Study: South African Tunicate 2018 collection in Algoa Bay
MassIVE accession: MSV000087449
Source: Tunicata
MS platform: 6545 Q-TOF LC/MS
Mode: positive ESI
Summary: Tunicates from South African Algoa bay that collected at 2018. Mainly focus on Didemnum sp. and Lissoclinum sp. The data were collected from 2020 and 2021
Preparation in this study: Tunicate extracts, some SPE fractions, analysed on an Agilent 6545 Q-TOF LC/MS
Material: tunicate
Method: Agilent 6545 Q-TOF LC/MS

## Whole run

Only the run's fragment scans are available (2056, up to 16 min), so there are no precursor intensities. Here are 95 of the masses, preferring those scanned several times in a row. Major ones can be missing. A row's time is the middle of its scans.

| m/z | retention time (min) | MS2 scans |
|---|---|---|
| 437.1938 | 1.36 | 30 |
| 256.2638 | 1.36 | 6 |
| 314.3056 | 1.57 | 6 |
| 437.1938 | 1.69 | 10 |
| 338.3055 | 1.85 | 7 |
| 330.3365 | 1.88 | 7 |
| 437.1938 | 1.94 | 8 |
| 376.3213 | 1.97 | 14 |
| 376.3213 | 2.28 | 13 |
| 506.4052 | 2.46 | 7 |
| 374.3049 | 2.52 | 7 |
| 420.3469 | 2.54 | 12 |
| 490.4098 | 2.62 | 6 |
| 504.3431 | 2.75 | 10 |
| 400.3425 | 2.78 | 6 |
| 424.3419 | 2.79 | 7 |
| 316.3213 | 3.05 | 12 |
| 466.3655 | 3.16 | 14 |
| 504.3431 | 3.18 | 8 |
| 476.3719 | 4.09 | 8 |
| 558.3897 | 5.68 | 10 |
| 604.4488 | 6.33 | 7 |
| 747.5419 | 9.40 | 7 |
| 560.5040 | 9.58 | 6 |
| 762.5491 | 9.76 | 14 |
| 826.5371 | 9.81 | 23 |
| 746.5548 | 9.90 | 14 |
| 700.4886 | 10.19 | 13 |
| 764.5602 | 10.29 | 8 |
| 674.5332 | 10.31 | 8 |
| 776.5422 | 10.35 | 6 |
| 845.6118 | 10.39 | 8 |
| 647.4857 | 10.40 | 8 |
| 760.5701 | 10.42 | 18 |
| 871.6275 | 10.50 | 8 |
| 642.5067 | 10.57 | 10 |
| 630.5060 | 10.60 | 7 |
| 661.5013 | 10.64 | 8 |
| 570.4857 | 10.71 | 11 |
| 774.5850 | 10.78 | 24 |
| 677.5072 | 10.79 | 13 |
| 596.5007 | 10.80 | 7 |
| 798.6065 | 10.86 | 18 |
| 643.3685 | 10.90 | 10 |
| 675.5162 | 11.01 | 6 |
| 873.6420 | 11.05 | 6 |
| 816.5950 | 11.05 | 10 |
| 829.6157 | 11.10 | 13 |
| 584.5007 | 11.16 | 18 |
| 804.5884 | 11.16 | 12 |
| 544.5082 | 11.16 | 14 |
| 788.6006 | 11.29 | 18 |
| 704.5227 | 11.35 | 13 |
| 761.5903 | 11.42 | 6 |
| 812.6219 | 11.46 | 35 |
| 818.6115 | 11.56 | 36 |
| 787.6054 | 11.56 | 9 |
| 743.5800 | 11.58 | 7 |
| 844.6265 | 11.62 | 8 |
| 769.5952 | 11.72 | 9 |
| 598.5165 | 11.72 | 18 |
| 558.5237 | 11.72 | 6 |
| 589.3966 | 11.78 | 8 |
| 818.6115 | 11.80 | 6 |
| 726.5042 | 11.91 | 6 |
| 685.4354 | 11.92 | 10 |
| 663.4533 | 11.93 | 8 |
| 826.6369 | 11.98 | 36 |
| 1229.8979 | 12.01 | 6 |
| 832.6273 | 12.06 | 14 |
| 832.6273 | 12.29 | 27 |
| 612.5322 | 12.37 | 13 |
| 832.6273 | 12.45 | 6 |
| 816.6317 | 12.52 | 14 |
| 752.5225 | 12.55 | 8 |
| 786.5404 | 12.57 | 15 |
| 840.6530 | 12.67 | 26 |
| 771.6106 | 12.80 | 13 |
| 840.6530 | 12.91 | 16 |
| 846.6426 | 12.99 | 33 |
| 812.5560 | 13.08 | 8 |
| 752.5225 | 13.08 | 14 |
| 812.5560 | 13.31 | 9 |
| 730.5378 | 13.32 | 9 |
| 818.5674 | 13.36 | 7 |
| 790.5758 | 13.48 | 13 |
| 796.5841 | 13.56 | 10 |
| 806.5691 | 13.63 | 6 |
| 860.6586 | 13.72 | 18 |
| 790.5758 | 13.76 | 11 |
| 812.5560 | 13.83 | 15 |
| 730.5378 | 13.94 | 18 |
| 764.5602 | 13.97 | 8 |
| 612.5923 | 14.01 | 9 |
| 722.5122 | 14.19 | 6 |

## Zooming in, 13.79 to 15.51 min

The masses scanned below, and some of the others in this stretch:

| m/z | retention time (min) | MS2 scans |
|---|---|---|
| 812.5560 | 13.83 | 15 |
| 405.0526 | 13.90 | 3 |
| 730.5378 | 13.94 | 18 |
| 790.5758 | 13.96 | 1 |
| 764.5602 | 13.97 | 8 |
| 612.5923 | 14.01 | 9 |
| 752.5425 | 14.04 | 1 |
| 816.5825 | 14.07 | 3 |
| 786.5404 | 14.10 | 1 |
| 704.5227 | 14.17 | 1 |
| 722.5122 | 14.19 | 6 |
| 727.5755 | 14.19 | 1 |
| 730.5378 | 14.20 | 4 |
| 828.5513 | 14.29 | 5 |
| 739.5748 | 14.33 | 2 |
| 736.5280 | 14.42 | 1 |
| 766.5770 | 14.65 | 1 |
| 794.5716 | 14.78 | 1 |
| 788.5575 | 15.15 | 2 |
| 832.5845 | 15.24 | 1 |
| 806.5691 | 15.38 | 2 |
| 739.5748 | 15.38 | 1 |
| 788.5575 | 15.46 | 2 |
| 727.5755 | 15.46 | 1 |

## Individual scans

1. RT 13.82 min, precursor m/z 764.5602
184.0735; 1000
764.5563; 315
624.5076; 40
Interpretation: Level 3: PC O-36:6 | C44H78NO7P | [M+H]+.
Fragment ions: 764.5563 C44H79NO7P+ (precursor); 624.5076 C37H71NO4P+ loss of C7H8O3

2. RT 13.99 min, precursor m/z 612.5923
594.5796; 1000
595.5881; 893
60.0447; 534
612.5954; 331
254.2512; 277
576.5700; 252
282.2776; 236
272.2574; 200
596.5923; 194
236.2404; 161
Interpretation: Likely the lipid Cer 38:0;O3 (C38H77NO4, [M+H]+). (p = 0.87).
Fragment ions: 612.5954 C38H78NO4+ (precursor); 594.5796 C38H76NO3+ loss of H2O; 576.5700 C38H74NO2+ loss of 2 H2O; 282.2776 C18H36NO+; 272.2574 C16H34NO2+; 60.0447 C2H6NO+

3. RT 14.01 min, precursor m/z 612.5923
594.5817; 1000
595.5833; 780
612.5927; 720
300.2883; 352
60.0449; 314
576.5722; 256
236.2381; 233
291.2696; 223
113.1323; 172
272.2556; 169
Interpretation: A weak lead: Cer 38:0;O3, C38H77NO4, [M+H]+. (p = 0.60).
Fragment ions: 612.5927 C38H78NO4+ (precursor); 594.5817 C38H76NO3+ loss of H2O; 576.5722 C38H74NO2+ loss of 2 H2O; 300.2883 C18H38NO2+; 113.1323 C8H17+; 60.0449 C2H6NO+

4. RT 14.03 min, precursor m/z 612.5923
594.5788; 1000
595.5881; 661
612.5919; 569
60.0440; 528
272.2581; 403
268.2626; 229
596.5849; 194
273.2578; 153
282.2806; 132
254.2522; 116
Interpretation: A weak lead: Cer 38:0;O3, C38H77NO4, [M+H]+. (p = 0.61).
Fragment ions: 612.5919 C38H78NO4+ (precursor); 594.5788 C38H76NO3+ loss of H2O; 273.2578 C20H33+; 272.2581 C16H34NO2+; 268.2626 C17H34NO+; 60.0440 C2H6NO+

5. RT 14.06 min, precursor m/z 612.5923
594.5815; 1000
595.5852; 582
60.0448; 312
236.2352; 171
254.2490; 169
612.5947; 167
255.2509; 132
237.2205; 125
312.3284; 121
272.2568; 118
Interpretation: A weak lead: Cer 38:0;O3, C38H77NO4, [M+H]+. (p = 0.60).
Fragment ions: 612.5947 C38H78NO4+ (precursor); 594.5815 C38H76NO3+ loss of H2O; 272.2568 C16H34NO2+; 237.2205 C16H29O+; 236.2352 C16H30N+; 60.0448 C2H6NO+

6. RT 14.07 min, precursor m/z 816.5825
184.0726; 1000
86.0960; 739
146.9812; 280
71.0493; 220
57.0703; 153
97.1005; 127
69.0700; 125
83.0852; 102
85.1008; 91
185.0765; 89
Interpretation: Ion formula probably C46H84NNaO7P+. A better scan would help confirm this. (p = 0.59).
Fragment ions: 146.9812 C2H5NaO4P+; 97.1005 C7H13+; 86.0960 C5H12N+; 85.1008 C6H13+; 83.0852 C6H11+; 71.0493 C4H7O+; 69.0700 C5H9+; 57.0703 C4H9+

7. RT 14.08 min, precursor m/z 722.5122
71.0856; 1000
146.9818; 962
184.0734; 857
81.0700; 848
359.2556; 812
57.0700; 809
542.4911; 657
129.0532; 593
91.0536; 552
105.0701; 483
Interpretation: Ion formula probably C41H73NO7P+. (p = 0.90). Likely class: Glycerophospholipids.
Fragment ions: 542.4911 C36H64NO2+ loss of C5H9O5P; 359.2556 C23H35O3+; 129.0532 C6H9O3+; 105.0701 C8H9+; 91.0536 C7H7+; 81.0700 C6H9+; 71.0856 C5H11+; 57.0700 C4H9+

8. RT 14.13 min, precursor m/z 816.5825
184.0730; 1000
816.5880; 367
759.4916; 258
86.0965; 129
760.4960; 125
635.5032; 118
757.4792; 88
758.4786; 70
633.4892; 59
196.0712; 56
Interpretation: Ion formula probably C46H84NNaO7P+. A better scan would help confirm this. (p = 0.66).
Fragment ions: 816.5880 C46H84NNaO7P+ (precursor); 86.0965 C5H12N+

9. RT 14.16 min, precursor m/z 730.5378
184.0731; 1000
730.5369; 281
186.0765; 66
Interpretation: C40H77NO8P+; most likely C40H76NO8P as [M+H]+. No structure assigned. (p = 0.98)

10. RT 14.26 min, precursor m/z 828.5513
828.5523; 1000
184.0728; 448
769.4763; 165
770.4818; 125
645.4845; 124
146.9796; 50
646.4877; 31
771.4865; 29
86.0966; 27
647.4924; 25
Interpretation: Ion formula probably C46H80NNaO8P+. (p = 0.89). Likely class: Glycerophospholipids.
Fragment ions: 828.5523 C46H80NNaO8P+ (precursor); 770.4818 C43H72NaO8P+•; 769.4763 C43H71NaO8P+ loss of C3H9N; 86.0966 C5H12N+

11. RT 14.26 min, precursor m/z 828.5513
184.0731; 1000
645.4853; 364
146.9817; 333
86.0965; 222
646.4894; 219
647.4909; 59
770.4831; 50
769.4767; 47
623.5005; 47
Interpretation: Ion formula probably C46H80NNaO8P+. (p = 0.85). Likely class: Glycerophospholipids.
Fragment ions: 769.4767 C43H71NaO8P+ loss of C3H9N; 646.4894 C37H70NNaO4P+ loss of C9H10O4; 146.9817 C2H5NaO4P+; 86.0965 C5H12N+

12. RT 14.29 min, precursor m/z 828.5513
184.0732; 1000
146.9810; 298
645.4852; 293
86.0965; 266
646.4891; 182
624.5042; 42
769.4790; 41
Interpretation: Ion formula probably C46H80NNaO8P+. (p = 0.85). Likely class: Glycerophospholipids.
Fragment ions: 769.4790 C43H71NaO8P+ loss of C3H9N; 646.4891 C37H70NNaO4P+ loss of C9H10O4; 624.5042 C35H72NNaO4P+; 146.9810 C2H5NaO4P+; 86.0965 C5H12N+

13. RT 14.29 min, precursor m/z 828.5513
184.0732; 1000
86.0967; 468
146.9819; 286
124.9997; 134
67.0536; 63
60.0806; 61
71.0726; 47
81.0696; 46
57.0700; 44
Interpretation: Ion formula probably C46H80NNaO8P+. (p = 0.75).
Fragment ions: 146.9819 C2H5NaO4P+; 86.0967 C5H12N+; 81.0696 C6H9+; 67.0536 C5H7+; 60.0806 C3H10N+; 57.0700 C4H9+

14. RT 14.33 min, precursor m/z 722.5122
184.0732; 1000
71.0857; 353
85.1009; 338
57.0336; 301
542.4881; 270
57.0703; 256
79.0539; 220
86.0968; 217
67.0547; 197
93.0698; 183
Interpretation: Ion formula probably C41H73NO7P+. (p = 0.58). Likely class: Glycerophospholipids.
Fragment ions: 93.0698 C7H9+; 86.0968 C5H12N+; 85.1009 C6H13+; 79.0539 C6H7+; 71.0857 C5H11+; 67.0547 C5H7+; 57.0703 C4H9+; 57.0336 C3H5O+

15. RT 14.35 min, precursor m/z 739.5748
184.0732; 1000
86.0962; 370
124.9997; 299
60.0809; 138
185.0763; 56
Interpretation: A weak lead: SM 37:4;O2, C42H79N2O6P, [M+H]+. (p = 0.58).
Fragment ions: 124.9997 C2H6O4P+; 86.0962 C5H12N+; 60.0809 C3H10N+

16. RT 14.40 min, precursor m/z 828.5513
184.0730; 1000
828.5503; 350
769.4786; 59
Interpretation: Ion formula probably C46H80NNaO8P+. (p = 0.89). Likely class: Glycerophospholipids.
Fragment ions: 828.5503 C46H80NNaO8P+ (precursor); 769.4786 C43H71NaO8P+ loss of C3H9N

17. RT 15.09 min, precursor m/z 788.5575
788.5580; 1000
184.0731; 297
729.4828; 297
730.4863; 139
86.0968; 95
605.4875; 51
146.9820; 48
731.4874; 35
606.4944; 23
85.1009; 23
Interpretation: Ion formula probably C44H80NNaO7P+. (p = 0.58).
Fragment ions: 788.5580 C44H80NNaO7P+ (precursor); 729.4828 C41H71NaO7P+ loss of C3H9N; 606.4944 C35H70NNaO3P+ loss of C9H10O4; 146.9820 C2H5NaO4P+; 86.0968 C5H12N+; 85.1009 C6H13+

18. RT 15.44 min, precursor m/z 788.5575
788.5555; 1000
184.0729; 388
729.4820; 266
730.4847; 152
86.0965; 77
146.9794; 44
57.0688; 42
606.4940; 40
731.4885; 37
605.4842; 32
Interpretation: Ion formula probably C44H80NNaO7P+. (p = 0.58).
Fragment ions: 788.5555 C44H80NNaO7P+ (precursor); 730.4847 C41H72NaO7P+•; 729.4820 C41H71NaO7P+ loss of C3H9N; 606.4940 C35H70NNaO3P+ loss of C9H10O4; 86.0965 C5H12N+; 57.0688 C4H9+

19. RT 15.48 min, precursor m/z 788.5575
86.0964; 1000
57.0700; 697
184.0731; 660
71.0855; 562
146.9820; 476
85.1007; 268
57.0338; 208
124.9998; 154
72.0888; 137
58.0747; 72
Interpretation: A weak lead: PC O-36:5, C44H80NO7P, [M+Na]+. (p = 0.55).
Fragment ions: 146.9820 C2H5NaO4P+; 86.0964 C5H12N+; 85.1007 C6H13+; 71.0855 C5H11+; 57.0700 C4H9+; 57.0338 C3H5O+

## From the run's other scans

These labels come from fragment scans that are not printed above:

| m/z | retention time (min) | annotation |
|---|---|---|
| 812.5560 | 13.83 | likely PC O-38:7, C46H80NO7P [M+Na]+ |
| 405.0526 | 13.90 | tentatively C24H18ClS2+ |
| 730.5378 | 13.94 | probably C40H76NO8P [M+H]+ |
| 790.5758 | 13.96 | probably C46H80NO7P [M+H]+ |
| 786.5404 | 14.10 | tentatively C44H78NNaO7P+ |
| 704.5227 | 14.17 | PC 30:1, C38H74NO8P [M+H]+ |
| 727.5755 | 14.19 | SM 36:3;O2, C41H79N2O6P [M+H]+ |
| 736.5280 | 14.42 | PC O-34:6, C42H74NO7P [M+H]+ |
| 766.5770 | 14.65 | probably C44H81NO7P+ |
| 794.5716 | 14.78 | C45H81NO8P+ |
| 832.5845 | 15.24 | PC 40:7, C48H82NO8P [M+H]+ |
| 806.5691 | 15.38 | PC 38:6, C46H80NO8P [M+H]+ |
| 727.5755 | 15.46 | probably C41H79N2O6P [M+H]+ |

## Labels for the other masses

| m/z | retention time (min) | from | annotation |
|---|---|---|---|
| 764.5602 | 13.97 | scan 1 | PC O-36:6, C44H78NO7P [M+H]+ |
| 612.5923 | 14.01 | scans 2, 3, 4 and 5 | likely Cer 38:0;O3, C38H77NO4 [M+H]+ |
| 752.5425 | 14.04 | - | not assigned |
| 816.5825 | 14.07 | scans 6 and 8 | tentatively C46H84NNaO7P+ |
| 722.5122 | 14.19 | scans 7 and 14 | tentatively C41H73NO7P+ |
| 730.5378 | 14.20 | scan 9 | probably C40H76NO8P [M+H]+ |
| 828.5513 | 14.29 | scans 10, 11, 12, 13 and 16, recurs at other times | tentatively C46H80NNaO8P+ (perhaps background, or a peak's tail) |
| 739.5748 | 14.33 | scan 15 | tentatively SM 37:4;O2, C42H79N2O6P [M+H]+ |
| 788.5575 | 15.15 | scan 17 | tentatively C44H80NNaO7P+ |
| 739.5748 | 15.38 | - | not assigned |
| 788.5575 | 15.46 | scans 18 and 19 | tentatively PC O-36:5, C44H80NO7P [M+Na]+ |